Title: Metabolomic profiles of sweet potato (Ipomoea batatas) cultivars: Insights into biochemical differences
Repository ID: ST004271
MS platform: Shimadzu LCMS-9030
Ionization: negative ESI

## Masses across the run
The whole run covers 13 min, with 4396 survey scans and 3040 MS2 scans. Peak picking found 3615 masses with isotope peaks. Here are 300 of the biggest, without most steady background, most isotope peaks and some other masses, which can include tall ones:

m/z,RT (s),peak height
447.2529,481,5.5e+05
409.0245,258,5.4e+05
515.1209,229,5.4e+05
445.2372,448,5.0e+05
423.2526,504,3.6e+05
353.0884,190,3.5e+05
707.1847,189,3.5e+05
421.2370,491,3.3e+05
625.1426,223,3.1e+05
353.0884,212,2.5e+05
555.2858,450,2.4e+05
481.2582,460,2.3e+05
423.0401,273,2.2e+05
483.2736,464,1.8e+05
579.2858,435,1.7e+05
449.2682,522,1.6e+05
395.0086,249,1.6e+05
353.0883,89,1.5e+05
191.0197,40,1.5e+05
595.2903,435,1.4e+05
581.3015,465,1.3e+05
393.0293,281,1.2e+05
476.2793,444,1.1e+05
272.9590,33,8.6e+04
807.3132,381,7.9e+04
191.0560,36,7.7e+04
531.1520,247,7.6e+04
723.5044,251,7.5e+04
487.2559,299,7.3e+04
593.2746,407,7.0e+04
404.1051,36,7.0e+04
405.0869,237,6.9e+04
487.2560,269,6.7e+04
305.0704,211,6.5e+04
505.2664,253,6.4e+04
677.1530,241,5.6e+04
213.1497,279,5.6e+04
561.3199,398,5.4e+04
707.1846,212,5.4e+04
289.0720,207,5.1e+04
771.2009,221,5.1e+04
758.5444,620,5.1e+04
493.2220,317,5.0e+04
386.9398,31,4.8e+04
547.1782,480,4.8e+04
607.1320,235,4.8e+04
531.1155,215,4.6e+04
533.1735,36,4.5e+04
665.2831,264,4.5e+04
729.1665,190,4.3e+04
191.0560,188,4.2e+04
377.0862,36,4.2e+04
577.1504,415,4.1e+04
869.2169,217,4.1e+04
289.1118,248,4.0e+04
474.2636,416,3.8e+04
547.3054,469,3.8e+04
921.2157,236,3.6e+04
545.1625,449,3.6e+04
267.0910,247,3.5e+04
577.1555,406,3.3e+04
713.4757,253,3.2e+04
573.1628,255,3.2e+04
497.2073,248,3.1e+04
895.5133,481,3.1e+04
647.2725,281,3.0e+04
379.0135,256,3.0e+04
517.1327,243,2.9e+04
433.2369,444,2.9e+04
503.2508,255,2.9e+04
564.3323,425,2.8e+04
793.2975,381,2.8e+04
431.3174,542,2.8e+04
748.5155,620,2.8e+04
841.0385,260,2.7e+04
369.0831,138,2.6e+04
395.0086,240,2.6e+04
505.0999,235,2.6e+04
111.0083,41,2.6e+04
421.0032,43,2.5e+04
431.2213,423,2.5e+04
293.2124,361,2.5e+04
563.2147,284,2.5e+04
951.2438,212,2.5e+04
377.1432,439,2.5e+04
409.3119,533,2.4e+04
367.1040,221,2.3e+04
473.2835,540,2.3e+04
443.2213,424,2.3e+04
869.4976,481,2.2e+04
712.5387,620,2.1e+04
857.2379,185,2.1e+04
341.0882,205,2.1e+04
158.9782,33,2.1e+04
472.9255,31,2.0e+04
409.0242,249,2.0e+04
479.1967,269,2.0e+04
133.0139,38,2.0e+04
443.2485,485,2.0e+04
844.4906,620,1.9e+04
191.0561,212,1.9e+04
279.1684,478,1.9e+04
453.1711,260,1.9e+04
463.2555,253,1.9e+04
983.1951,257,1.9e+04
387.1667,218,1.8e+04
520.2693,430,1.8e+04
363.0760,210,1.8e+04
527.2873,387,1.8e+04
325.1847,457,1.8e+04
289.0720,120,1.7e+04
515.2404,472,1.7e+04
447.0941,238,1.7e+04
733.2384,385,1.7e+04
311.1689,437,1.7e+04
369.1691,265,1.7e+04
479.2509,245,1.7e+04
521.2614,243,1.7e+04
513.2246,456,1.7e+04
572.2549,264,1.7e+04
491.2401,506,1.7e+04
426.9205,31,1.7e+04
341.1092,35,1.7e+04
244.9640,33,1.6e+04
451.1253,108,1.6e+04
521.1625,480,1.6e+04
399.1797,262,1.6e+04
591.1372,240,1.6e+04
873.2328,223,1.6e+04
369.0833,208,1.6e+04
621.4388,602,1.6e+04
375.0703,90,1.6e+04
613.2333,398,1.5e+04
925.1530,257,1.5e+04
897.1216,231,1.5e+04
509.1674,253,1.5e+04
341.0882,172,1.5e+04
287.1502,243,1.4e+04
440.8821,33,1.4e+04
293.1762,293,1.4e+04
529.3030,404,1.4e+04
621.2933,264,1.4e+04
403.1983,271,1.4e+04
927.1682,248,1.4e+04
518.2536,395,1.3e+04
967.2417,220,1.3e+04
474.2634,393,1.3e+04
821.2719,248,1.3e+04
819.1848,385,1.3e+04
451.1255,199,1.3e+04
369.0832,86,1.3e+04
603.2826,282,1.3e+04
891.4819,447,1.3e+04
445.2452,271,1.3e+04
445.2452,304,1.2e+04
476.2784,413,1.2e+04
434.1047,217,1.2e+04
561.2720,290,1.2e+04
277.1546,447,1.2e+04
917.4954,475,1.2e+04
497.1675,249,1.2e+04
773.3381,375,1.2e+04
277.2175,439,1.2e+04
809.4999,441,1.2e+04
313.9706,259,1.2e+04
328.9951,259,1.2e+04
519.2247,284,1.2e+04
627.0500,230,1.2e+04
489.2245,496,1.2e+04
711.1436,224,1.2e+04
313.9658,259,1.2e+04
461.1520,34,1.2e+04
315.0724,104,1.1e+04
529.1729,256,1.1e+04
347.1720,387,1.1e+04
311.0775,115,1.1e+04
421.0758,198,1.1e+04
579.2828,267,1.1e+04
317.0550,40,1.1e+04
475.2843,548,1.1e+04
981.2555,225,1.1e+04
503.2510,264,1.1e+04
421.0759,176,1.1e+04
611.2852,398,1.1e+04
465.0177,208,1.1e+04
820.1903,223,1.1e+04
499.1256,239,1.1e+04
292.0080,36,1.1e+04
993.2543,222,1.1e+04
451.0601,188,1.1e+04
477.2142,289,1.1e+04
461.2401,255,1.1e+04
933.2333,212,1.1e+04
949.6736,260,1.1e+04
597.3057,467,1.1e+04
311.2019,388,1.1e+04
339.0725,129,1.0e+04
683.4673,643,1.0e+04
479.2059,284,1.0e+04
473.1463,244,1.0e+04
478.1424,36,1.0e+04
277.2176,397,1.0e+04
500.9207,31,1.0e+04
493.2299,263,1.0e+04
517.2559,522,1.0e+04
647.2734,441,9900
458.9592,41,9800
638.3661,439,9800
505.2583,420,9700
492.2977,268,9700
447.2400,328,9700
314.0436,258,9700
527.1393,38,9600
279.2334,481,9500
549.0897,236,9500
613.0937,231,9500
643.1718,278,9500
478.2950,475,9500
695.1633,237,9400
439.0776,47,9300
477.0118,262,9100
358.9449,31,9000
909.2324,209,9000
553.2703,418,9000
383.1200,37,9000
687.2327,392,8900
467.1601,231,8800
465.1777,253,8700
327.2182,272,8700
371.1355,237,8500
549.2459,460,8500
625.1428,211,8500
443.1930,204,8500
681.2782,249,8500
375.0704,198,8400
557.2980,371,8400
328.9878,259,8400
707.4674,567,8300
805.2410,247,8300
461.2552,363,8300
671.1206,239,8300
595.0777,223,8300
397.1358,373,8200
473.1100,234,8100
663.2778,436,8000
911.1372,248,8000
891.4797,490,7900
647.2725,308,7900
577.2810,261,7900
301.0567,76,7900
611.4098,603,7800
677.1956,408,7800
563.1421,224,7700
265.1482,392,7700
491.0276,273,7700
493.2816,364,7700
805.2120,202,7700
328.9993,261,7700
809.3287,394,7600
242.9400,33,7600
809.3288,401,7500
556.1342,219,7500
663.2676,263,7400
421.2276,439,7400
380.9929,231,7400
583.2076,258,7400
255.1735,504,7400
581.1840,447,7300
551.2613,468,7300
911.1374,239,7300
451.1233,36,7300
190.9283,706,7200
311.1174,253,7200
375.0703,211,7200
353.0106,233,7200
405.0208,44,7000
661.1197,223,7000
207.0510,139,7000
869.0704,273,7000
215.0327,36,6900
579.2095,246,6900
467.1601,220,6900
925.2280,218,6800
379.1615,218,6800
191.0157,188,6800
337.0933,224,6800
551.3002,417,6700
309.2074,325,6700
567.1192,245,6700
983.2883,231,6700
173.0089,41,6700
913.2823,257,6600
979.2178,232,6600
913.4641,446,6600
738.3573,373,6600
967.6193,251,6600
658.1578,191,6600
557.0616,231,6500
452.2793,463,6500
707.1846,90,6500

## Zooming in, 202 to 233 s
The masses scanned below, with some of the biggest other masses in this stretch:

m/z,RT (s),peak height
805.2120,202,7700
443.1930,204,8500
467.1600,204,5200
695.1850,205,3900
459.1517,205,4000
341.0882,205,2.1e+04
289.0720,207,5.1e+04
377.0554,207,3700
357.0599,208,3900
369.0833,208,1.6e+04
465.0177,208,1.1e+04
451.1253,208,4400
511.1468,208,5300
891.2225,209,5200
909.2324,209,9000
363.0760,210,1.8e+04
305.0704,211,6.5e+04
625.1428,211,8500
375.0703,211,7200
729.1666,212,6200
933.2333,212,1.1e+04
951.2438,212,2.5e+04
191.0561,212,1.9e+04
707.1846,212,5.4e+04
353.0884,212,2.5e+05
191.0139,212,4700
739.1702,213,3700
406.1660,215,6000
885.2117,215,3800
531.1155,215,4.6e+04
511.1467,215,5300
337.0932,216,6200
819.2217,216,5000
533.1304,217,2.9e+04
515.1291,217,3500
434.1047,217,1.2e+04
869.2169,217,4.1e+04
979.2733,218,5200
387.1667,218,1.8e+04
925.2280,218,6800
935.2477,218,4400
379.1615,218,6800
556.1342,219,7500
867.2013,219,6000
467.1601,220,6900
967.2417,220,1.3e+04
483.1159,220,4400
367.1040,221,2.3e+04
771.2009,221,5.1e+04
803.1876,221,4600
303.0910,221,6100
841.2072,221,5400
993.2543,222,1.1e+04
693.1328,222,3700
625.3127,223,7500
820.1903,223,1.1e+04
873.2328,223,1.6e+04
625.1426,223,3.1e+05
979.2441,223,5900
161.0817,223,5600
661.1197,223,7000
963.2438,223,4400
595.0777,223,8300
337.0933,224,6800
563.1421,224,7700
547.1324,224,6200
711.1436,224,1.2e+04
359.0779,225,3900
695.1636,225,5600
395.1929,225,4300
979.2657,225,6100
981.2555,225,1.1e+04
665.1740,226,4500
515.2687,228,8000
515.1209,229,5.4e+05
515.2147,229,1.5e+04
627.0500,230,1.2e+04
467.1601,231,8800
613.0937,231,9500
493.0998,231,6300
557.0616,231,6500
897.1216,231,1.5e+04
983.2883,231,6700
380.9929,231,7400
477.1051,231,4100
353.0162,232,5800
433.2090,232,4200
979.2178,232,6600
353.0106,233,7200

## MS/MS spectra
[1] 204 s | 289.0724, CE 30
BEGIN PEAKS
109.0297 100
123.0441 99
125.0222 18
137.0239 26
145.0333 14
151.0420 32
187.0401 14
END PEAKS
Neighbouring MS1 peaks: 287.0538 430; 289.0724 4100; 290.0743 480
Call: Composition C15H13O6-; not identified further. A better scan would help confirm this.
Peaks: 109.0297: C6H5O2-; 123.0441: C7H7O2-; 137.0239: C7H5O3-; 187.0401: C11H7O3-

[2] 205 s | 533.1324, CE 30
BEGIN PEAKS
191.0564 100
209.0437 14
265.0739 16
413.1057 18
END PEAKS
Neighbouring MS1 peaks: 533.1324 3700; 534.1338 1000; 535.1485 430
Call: Composition C25H25O13-; not identified further. A better scan would help confirm this.
Peaks: 191.0564: C7H11O6-

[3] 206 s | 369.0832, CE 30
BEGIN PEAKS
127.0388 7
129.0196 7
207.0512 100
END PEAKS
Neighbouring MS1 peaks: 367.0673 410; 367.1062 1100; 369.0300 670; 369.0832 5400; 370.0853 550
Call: Likely formula C16H18O10 ([M-H]-, ion C16H17O10-).
Peaks: 129.0196: C5H5O4-; 207.0512: C7H11O7-
Ranked candidates for C16H18O10 [M-H]-: O=C(C=Cc1ccc(O)c(O)c1)OC1CC(O)(C(=O)O)C(O)C(O)C1O 12%; O=C(C=Cc1ccc(O)c(O)c1)OC1C(O)C(O)CC(O)(C(=O)O)C1O (in silico) 6%; none of these 82%

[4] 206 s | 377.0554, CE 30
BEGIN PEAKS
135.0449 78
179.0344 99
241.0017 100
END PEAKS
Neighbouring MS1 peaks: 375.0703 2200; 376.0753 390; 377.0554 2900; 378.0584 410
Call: Composition C14H17O10S-; not identified further. Likely class: Organooxygen compounds.
Peaks: 135.0449: C8H7O2-; 179.0344: C9H7O4-; 241.0017: C6H9O8S-

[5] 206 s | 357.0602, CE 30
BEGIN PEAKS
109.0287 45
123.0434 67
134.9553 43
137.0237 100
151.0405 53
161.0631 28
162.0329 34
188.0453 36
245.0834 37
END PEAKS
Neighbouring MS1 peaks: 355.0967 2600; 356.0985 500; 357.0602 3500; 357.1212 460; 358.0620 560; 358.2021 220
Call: Ion formula probably C16H12F3O6-.
Peaks: 109.0287: C6H5O2-; 123.0434: C5H6F3-; 137.0237: C7H5O3-; 188.0453: C9H7F3O-•
Ranked candidates for C16H13F3O6 [M-H]-: Oc1cc(O)c2c(c1)OC(c1ccc(O)c(O)c1)C(O)(C(F)(F)F)C2 39%; none of these 61%

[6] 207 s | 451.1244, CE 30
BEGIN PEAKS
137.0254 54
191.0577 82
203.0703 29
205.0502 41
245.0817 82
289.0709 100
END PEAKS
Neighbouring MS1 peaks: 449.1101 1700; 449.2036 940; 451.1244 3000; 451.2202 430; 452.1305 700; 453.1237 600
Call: Likely formula C21H24O11 ([M-H]-, ion C21H23O11-). Likely class: Flavonoids.
Peaks: 203.0703: C12H11O3-; 205.0502: C11H9O4-; 245.0817: C14H13O4-; 289.0709: C15H13O6-
Ranked candidates for C21H24O11 [M-H]-: Catechin 7-O-glucopyranoside, OCC1OC(Oc2cc(O)c3c(c2)OC(c2ccc(O)c(O)c2)C(O)C3)C(O)C(O)C1O 22%; Catechin-5-O-glucoside, OCC1OC(Oc2cc(O)cc3c2CC(O)C(c2ccc(O)c(O)c2)O3)C(O)C(O)C1O 10%; Catechin 3-O-glucose, OCC1OC(OC2Cc3c(O)cc(O)cc3OC2c2ccc(O)c(O)c2)C(O)C(O)C1O 3%; Catechin 3'-glucoside, OCC1OC(Oc2cc(C3Oc4cc(O)cc(O)c4CC3O)ccc2O)C(O)C(O)C1O 3%; none of these 62%

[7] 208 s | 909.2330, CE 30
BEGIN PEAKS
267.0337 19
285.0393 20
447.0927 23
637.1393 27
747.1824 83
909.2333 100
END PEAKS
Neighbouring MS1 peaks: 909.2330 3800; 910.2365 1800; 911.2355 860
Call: Likely formula C40H46O24 ([M-H]-, ion C40H45O24-).

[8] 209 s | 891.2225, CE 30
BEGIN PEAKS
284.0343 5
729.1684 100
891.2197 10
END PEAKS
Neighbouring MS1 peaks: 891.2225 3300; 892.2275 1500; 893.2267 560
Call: Ion formula probably C40H43O23-. This ion alone may not settle the call.
Peaks: 729.1684: C34H33O18-; 891.2197: C40H43O23- precursor

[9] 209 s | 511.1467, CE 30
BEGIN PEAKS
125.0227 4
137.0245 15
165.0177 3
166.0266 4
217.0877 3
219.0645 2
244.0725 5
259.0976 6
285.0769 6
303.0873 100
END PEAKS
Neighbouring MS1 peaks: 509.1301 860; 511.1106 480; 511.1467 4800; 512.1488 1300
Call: Composition C23H27O13-; not identified further. Likely class: Flavonoids.
Peaks: 137.0245: C7H5O3-; 259.0976: C15H15O4-; 285.0769: C16H13O5-; 303.0873: C16H15O6-

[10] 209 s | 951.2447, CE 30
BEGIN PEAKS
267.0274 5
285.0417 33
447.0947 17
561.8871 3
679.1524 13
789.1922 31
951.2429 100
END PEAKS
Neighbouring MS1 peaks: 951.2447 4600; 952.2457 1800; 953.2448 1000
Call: Ion formula probably C42H47O25-. A better scan would help confirm this.

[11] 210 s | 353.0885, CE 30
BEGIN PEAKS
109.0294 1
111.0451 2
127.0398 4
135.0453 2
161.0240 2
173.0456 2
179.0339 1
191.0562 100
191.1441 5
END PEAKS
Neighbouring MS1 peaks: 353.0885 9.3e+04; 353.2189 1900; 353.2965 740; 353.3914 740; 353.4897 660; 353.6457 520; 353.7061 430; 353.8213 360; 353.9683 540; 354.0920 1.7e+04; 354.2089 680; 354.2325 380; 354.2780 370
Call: Level 2: Chlorogenic Acid | C16H18O9 | [M-H]- | O=C(C=Cc1ccc(O)c(O)c1)OC1CC(O)(C(=O)O)CC(O)C1O Ambiguous: 1-Caffeoylquinic acid (O=C(C=Cc1ccc(O)c(O)c1)OC1(C(=O)O)CC(O)C(O)C(O)C1) fits too. Belongs to Organic oxygen compounds / Organooxygen compounds.
Peaks: 109.0294: C6H5O2-; 111.0451: C6H7O2-; 127.0398: C6H7O3-; 135.0453: C8H7O2-; 161.0240: C9H5O3-; 173.0456: C7H9O5-; 191.0562: C7H11O6-

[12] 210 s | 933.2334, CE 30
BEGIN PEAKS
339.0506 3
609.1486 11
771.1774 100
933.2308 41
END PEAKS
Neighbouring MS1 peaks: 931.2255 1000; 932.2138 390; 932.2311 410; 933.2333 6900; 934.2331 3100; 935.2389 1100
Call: Ion formula probably C42H45O24-.
Peaks: 771.1774: C36H35O19-; 933.2308: C42H45O24- precursor

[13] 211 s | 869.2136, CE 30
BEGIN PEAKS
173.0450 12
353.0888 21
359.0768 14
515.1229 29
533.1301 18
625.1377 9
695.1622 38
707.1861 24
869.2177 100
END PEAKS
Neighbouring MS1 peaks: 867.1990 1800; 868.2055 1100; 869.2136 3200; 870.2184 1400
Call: Likely formula C41H42O21 ([M-H]-, ion C41H41O21-).
Peaks: 173.0450: C7H9O5-; 353.0888: C16H17O9-; 359.0768: C18H15O8-; 515.1229: C18H27O17-; 533.1301: C25H25O13-; 695.1622: C34H31O16-; 869.2177: C41H41O21- precursor

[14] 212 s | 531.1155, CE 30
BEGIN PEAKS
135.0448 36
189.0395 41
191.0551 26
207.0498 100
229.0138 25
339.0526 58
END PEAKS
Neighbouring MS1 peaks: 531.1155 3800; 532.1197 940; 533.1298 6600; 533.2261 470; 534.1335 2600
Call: Composition C25H23O13-; not identified further.

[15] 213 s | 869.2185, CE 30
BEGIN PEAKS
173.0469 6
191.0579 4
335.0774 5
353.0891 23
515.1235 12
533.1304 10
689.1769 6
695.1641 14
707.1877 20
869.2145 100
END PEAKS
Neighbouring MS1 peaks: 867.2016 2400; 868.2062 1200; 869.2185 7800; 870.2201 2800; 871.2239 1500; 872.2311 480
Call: Likely formula C41H42O21 ([M-H]-, ion C41H41O21-).
Peaks: 335.0774: C16H15O8-; 353.0891: C16H17O9-; 515.1235: C18H27O17-; 533.1304: C25H25O13-; 869.2145: C41H41O21- precursor

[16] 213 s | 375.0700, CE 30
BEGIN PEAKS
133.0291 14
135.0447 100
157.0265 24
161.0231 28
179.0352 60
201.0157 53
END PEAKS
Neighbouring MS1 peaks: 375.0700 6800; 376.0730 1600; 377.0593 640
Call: Elutes with scan 11, and together they fit one molecule, C16H18O9, as [M-H]- there and [M+Na-2H]- here. [M+Na-2H]- of C16H18O9, probably Chlorogenic Acid, O=C(C=Cc1ccc(O)c(O)c1)OC1CC(O)(C(=O)O)CC(O)C1O. Likely class: Cinnamic acids and derivatives. This ion alone may not settle the call.
Peaks: 133.0291: C8H5O2- from *C=Cc1ccc(O)c(O)c1; 135.0447: C8H7O2- from *C=Cc1ccc(O)c(O)c1; 157.0265: C8H6NaO2-; 179.0352: C9H7O4- caffeate

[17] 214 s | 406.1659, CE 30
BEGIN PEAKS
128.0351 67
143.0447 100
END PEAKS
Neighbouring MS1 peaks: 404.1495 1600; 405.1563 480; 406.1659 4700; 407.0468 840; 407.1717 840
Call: Ion formula probably C16H28N3O7S-. A better scan would help confirm this.

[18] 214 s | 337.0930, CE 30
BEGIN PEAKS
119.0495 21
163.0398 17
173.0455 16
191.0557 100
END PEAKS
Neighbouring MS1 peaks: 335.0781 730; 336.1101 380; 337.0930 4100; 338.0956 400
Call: Tentatively O=C(C=Cc1ccc(O)cc1)OC1CC(O)(C(=O)O)CC(O)C1O (C16H18O8, [M-H]-).
Peaks: 119.0495: C8H7O-; 163.0398: C9H7O3-; 173.0455: C7H9O5-; 191.0557: C7H11O6-
Ranked candidates for C16H18O8 [M-H]-: O=C(C=Cc1ccc(O)cc1)OC1CC(O)(C(=O)O)CC(O)C1O 58%; O=C(C=Cc1ccc(O)cc1)OC1(C(=O)O)CC(O)C(O)C(O)C1 8%; 4-P-Coumaroylquinic acid, O=C(C=Cc1ccc(O)cc1)OC1C(O)CC(O)(C(=O)O)CC1O 3%; none of these 31%

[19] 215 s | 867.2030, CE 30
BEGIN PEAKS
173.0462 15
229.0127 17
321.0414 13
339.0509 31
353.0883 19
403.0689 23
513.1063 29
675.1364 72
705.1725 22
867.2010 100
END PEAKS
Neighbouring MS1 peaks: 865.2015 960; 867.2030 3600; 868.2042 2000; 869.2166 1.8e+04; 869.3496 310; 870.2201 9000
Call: Ion formula probably C41H39O21-.
Peaks: 173.0462: C7H9O5-; 339.0509: C18H11O7-; 353.0883: C16H17O9-; 675.1364: C34H27O15-; 867.2010: C41H39O21- precursor

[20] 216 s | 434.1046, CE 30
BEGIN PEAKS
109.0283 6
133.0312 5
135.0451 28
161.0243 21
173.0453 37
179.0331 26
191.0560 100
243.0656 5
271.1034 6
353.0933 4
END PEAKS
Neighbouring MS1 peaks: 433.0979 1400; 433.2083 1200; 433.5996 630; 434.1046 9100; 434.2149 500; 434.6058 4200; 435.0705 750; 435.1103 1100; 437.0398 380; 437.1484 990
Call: Likely multiply charged ion. This ion alone may not settle the call.

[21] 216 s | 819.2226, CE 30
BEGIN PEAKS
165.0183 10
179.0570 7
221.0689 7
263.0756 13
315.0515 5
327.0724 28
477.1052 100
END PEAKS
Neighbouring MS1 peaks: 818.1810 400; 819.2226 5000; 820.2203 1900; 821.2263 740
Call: Ion formula probably C34H43O23-.
Peaks: 165.0183: C8H5O4-; 315.0515: C16H11O7-; 327.0724: C14H15O9-; 477.1052: C22H21O12-

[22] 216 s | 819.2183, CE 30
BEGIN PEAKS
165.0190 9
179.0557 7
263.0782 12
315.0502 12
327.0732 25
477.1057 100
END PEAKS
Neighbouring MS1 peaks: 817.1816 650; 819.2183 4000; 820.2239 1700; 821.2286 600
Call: Ion formula probably C34H43O23-.
Peaks: 165.0190: C8H5O4-; 179.0557: C6H11O6-; 263.0782: C10H15O8-; 315.0502: C16H11O7-; 327.0732: C14H15O9-; 477.1057: C22H21O12-

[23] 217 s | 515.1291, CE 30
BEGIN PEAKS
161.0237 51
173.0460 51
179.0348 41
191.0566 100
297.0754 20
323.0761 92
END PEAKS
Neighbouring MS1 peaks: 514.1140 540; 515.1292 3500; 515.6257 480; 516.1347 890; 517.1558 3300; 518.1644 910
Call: Formula candidates: C17H28N2O14P- 0.29; C28H23N2O6S- 0.09.

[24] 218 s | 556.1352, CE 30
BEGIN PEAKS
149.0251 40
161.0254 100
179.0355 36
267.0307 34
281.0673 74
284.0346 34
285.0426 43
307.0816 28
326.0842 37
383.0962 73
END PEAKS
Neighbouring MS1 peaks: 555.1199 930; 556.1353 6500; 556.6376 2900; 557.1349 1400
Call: Likely multiply charged ion. This ion alone may not settle the call.

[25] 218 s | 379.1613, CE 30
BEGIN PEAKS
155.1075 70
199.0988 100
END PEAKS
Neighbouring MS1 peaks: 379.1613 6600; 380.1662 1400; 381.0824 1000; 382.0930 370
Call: Ion formula probably C16H27O10-. A better scan would help confirm this.

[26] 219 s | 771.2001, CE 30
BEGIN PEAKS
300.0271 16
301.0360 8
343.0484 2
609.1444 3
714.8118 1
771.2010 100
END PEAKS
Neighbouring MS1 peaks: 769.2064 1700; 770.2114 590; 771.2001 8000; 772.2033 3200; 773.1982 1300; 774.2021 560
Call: Likely formula C33H40O21 ([M-H]-, ion C33H39O21-).
Peaks: 300.0271: C15H8O7-•; 301.0360: C15H9O7-; 609.1444: C27H29O16-; 771.2010: C33H39O21- precursor
Ranked candidates for C33H40O21 [M-H]-: Peruvianoside III, CC1OC(OCC2OC(Oc3c(-c4ccc(O)c(O)c4)oc4cc(O)cc(O)c4c3=O)C(OC3OC(CO)C(O)C(O)C3O)C(O)C2O)C(O)C(O)C1O 21%; none of these 79%

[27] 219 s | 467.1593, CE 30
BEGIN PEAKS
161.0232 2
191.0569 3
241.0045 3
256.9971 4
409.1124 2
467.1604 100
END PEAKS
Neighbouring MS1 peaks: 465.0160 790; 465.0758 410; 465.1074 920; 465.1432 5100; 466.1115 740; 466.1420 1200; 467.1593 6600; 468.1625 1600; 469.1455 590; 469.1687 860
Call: Ion formula probably C19H31O11S-. A better scan would help confirm this.

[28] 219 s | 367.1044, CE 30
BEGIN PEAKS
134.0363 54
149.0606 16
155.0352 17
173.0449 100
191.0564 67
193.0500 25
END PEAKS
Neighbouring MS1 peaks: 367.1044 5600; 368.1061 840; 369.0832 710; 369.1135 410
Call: Composition C17H19O9-; not identified further.
Peaks: 134.0363: C8H6O2-•; 149.0606: C9H9O2-; 155.0352: C7H7O4-; 173.0449: C7H9O5-; 191.0564: C7H11O6-; 193.0500: C10H9O4-

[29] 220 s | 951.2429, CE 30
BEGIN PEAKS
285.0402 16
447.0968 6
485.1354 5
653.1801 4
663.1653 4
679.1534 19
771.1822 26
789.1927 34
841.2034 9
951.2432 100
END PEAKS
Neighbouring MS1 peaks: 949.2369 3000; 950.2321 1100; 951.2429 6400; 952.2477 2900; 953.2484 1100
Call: Ion formula probably C42H47O25-.
Peaks: 285.0402: C15H9O6-; 447.0968: C14H23O16-; 653.1801: C22H37O22-; 679.1534: C30H31O18-; 771.1822: C29H39O24-; 841.2034: C36H41O23-; 951.2432: C42H47O25- precursor

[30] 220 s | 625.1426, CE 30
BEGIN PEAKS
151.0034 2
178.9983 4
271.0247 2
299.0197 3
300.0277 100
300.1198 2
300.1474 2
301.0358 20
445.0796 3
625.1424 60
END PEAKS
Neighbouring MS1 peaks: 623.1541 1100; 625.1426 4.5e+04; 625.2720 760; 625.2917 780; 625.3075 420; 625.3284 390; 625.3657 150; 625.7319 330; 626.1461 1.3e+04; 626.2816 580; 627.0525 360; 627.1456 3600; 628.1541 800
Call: Composition C27H29O17-; not identified further. Likely class: Flavonoids.
Peaks: 300.0277: C15H8O7-•; 301.0358: C15H9O7-; 625.1424: C27H29O17- precursor

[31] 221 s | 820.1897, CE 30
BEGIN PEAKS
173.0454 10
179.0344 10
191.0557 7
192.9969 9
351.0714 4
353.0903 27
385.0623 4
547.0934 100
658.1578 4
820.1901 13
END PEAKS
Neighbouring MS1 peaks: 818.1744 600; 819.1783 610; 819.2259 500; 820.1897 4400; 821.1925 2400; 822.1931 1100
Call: Ion formula probably C35H38N3O18S-.
Peaks: 173.0454: C7H9O5-; 179.0344: C9H7O4-; 191.0557: C7H11O6-; 192.9969: C9H5O3S-; 353.0903: C13H21O9S-; 820.1901: C35H38N3O18S- precursor

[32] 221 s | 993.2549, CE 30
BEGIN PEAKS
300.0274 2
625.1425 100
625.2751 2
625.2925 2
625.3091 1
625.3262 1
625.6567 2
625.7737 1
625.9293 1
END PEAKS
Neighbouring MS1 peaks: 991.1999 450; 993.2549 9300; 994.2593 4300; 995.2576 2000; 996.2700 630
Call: Composition C44H49O26-; not identified further. Likely class: Flavonoids.
Peaks: 625.1425: C27H29O17-

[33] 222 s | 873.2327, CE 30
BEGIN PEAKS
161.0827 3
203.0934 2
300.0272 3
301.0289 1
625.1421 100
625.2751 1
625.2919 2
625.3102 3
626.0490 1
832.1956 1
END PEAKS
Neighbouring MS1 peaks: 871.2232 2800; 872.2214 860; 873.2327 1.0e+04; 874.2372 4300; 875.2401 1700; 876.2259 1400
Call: Ion formula probably C37H45O24-.
Peaks: 625.1421: C27H29O17-

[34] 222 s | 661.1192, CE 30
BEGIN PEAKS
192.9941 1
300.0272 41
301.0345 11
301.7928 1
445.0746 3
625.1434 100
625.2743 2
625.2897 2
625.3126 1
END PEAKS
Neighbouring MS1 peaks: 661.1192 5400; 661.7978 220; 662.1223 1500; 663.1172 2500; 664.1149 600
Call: Comes out with scan 30, and the two masses fit one molecule, C27H30O17, as [M-H]- there and [M+Cl]- here. Likely Quercetin 3-O-sophoroside, O=c1c(OC2OC(CO)C(O)C(O)C2OC2OC(CO)C(O)C(O)C2O)c(-c2ccc(O)c(O)c2)oc2cc(O)cc(O)c12 or a close isomer (C27H30O17, [M+Cl]-). Likely class: Flavonoids.
Peaks: 300.0272: C15H8O7-•; 301.0345: C15H9O7-; 625.1434: C27H29O17-
Ranked candidates for C27H30O17 [M+Cl]-: Quercetin 3-O-sophoroside, O=c1c(OC2OC(CO)C(O)C(O)C2OC2OC(CO)C(O)C(O)C2O)c(-c2ccc(O)c(O)c2)oc2cc(O)cc(O)c12 20%; none of these 80%

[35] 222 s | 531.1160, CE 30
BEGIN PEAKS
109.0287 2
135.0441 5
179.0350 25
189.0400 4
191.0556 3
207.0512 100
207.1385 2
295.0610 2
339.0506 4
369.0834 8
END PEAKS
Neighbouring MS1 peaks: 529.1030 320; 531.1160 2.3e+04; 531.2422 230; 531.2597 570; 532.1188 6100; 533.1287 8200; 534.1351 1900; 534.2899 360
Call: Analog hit: Isochlorogenic acid A | O=C(C=Cc1ccc(O)c(O)c1)OC1CC(O)(C(=O)O)CC(OC(=O)C=Cc2ccc(O)c(O)c2)C1O | [M-H]- | delta +15.9949 | +O. Formula C25H24O13, [M-H]-. Suggests an extra oxygen (hydroxylated or oxidized form). The link is tentative.
Peaks: 109.0287: C6H5O2-; 135.0441: C8H7O2-; 179.0350: C9H7O4-; 189.0400: C7H9O6-; 191.0556: C7H11O6-; 207.0512: C7H11O7-; 369.0834: C16H17O10-

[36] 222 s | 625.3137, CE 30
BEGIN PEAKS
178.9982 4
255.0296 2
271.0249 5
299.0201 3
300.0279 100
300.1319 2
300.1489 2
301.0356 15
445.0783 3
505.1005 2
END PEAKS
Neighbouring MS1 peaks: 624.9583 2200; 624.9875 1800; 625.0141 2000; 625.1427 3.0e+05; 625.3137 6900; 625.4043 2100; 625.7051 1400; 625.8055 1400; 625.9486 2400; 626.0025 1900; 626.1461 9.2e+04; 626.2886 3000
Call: Formula candidates: C34H45N2O9- 0.34. The spectrum may be mixed.

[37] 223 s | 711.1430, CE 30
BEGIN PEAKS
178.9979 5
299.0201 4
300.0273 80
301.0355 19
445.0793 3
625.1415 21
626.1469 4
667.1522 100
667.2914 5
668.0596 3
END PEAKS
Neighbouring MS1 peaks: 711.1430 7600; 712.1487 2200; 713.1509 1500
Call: Likely formula C30H32O20 ([M-H]-, ion C30H31O20-). Likely class: Flavonoids.
Peaks: 300.0273: C15H8O7-•; 301.0355: C15H9O7-; 625.1415: C27H29O17-; 667.1522: C29H31O18-
Ranked candidates for C30H32O20 [M-H]-: O=C(O)CC(=O)OCC1OC(OC2C(Oc3c(-c4ccc(O)c(O)c4)oc4cc(O)cc(O)c4c3=O)OC(CO)C(O)C2O)C(O)C(O)C1O (in silico) 14%; O=C(O)CC(=O)OCC1OC(Oc2c(-c3ccc(O)c(O)c3)oc3cc(O)cc(O)c3c2=O)C(OC2OC(CO)C(O)C(O)C2O)C(O)C1O (in silico) 7%; none of these 79%

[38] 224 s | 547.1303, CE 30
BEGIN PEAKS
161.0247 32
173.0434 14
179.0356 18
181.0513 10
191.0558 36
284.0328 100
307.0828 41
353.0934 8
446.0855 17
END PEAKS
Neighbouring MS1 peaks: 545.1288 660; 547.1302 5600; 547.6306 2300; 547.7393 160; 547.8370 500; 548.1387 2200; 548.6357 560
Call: Likely multiply charged ion. This ion alone may not settle the call.

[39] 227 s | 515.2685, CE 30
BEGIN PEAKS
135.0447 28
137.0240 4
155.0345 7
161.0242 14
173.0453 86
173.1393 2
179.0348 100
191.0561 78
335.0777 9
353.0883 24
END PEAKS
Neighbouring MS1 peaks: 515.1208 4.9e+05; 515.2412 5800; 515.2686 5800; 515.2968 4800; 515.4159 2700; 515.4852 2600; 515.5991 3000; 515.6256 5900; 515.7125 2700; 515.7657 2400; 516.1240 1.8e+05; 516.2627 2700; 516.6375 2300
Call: Formula candidates: C29H39O8- 0.22. The spectrum may be mixed.

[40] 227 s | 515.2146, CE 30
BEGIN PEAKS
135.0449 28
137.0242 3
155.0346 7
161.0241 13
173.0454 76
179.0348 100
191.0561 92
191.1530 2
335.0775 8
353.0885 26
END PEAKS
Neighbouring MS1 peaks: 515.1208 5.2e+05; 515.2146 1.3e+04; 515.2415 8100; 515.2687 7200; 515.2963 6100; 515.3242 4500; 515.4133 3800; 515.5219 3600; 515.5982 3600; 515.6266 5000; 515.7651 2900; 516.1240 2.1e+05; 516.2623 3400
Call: Formula candidates: C24H35O12- 0.93. The first would be C24H36O12 as [M-H]-. Under C24H35O12-: fragments: 353.0885 C16H17O9-, 191.0561 C7H11O6-, 179.0348 C9H7O4-, 173.0454 C7H9O5-, 161.0241 C9H5O3-, 155.0346 C7H7O4-, 135.0449 C8H7O2-. The spectrum may be mixed.

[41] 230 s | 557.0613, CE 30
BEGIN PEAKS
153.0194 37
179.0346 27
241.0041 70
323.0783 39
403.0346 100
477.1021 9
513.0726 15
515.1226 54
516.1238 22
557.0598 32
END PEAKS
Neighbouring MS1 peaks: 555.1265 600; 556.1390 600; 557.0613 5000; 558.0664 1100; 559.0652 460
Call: Likely formula C22H22O15S ([M-H]-, ion C22H21O15S-).
Peaks: 153.0194: C7H5O4-; 179.0346: C9H7O4-; 323.0783: C15H15O8-; 403.0346: C15H15O11S-; 477.1021: C22H21O12-; 513.0726: C21H21O13S-; 557.0598: C22H21O15S- precursor
Ranked candidates for C22H22O15S [M-H]-: O=C(C=Cc1ccc(O)c(O)c1)OCC1OC(Oc2ccc(C(=O)O)cc2O)C(O)C(OS(=O)(=O)O)C1O (in silico) 10%; none of these 90%

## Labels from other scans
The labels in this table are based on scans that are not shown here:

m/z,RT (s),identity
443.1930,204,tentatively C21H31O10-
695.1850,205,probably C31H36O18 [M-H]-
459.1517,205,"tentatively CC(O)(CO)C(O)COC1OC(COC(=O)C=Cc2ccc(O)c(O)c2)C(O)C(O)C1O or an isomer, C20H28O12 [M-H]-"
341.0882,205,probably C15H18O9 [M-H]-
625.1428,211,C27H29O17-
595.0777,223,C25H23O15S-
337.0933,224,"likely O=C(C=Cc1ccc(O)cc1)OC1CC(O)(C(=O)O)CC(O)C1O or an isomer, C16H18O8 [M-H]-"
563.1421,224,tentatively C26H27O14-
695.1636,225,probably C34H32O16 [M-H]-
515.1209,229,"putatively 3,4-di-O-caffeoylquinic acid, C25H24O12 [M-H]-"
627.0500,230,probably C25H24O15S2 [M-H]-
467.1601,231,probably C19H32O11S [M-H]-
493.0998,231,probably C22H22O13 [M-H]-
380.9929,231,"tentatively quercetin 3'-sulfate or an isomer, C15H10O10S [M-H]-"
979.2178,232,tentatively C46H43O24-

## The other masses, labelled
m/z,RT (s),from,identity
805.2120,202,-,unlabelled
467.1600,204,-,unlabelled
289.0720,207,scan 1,probably C15H13O6-
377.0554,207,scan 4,C14H17O10S-
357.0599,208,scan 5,tentatively C16H12F3O6-
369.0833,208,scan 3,probably C16H18O10 [M-H]-
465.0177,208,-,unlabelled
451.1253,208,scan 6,probably C21H24O11 [M-H]-
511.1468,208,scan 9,C23H27O13-
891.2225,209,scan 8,tentatively C40H43O23-
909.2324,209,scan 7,probably C40H46O24 [M-H]-
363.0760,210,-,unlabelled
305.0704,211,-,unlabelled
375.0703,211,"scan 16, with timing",probably [M+Na-2H]- of the molecule that gives 353.0884 (putatively Chlorogenic Acid or an isomer)
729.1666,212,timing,probably [2M+Na-2H]- of the molecule that gives 353.0884 (putatively Chlorogenic Acid or an isomer)
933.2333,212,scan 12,tentatively C42H45O24-
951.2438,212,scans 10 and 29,tentatively C42H47O25-
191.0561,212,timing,probably an in-source fragment of the molecule that gives 353.0884 (putatively Chlorogenic Acid or an isomer)
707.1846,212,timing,probably [2M-H]- of the molecule that gives 353.0884 (putatively Chlorogenic Acid or an isomer)
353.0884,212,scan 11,"putatively Chlorogenic Acid or an isomer, C16H18O9 [M-H]-"
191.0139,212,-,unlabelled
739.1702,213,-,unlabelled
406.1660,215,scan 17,tentatively C16H28N3O7S-
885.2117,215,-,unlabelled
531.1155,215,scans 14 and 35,probably C25H24O13 [M-H]-
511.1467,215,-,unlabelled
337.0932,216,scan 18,"tentatively O=C(C=Cc1ccc(O)cc1)OC1CC(O)(C(=O)O)CC(O)C1O, C16H18O8 [M-H]-"
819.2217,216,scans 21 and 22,tentatively C34H43O23-
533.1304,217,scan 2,probably C25H25O13-
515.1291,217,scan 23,unlabelled
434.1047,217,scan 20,probably a multiply charged ion
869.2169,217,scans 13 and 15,probably C41H42O21 [M-H]-
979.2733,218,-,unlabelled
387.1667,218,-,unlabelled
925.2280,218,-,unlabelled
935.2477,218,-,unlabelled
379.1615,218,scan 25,tentatively C16H27O10-
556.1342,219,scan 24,probably a multiply charged ion
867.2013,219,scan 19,tentatively C41H39O21-
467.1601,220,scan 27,tentatively C19H31O11S-
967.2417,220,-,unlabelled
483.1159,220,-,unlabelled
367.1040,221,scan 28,C17H19O9-
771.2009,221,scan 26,probably C33H40O21 [M-H]-
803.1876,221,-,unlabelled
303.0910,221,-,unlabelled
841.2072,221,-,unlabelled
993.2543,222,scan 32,C44H49O26-
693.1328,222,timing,probably [M-H+HCOONa]- of the molecule that gives 661.1197 (likely Quercetin 3-O-sophoroside or an isomer)
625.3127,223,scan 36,unlabelled
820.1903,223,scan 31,tentatively C35H38N3O18S-
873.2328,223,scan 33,tentatively C37H45O24-
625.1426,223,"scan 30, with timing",probably [M-H]- of the molecule that gives 661.1197 (likely Quercetin 3-O-sophoroside or an isomer)
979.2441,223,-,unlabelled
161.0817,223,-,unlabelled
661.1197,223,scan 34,"likely Quercetin 3-O-sophoroside or an isomer, C27H30O17 [M+Cl]-"
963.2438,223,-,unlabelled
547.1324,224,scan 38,probably a multiply charged ion
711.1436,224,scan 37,probably C30H32O20 [M-H]-
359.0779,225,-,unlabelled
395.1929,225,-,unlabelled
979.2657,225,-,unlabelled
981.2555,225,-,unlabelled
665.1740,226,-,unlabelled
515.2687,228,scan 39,unlabelled
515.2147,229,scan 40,unlabelled
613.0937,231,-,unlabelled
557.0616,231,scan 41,probably C22H22O15S [M-H]-
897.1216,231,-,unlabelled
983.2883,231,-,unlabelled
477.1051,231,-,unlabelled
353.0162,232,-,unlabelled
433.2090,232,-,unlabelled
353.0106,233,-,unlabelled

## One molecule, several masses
- At 212 s, 5 masses probably come from one molecule, putatively Chlorogenic Acid or an isomer (C16H18O9): 353.0884 [M-H]-, 375.0703 [M+Na-2H]-, 707.1846 [2M-H]-, 729.1666 [2M+Na-2H]- and 191.0561 fragment.
- At 223 s, 3 masses probably come from one molecule, likely Quercetin 3-O-sophoroside or an isomer (C27H30O17): 661.1197 [M+Cl]-, 625.1426 [M-H]- and 693.1328 [M-H+HCOONa]-.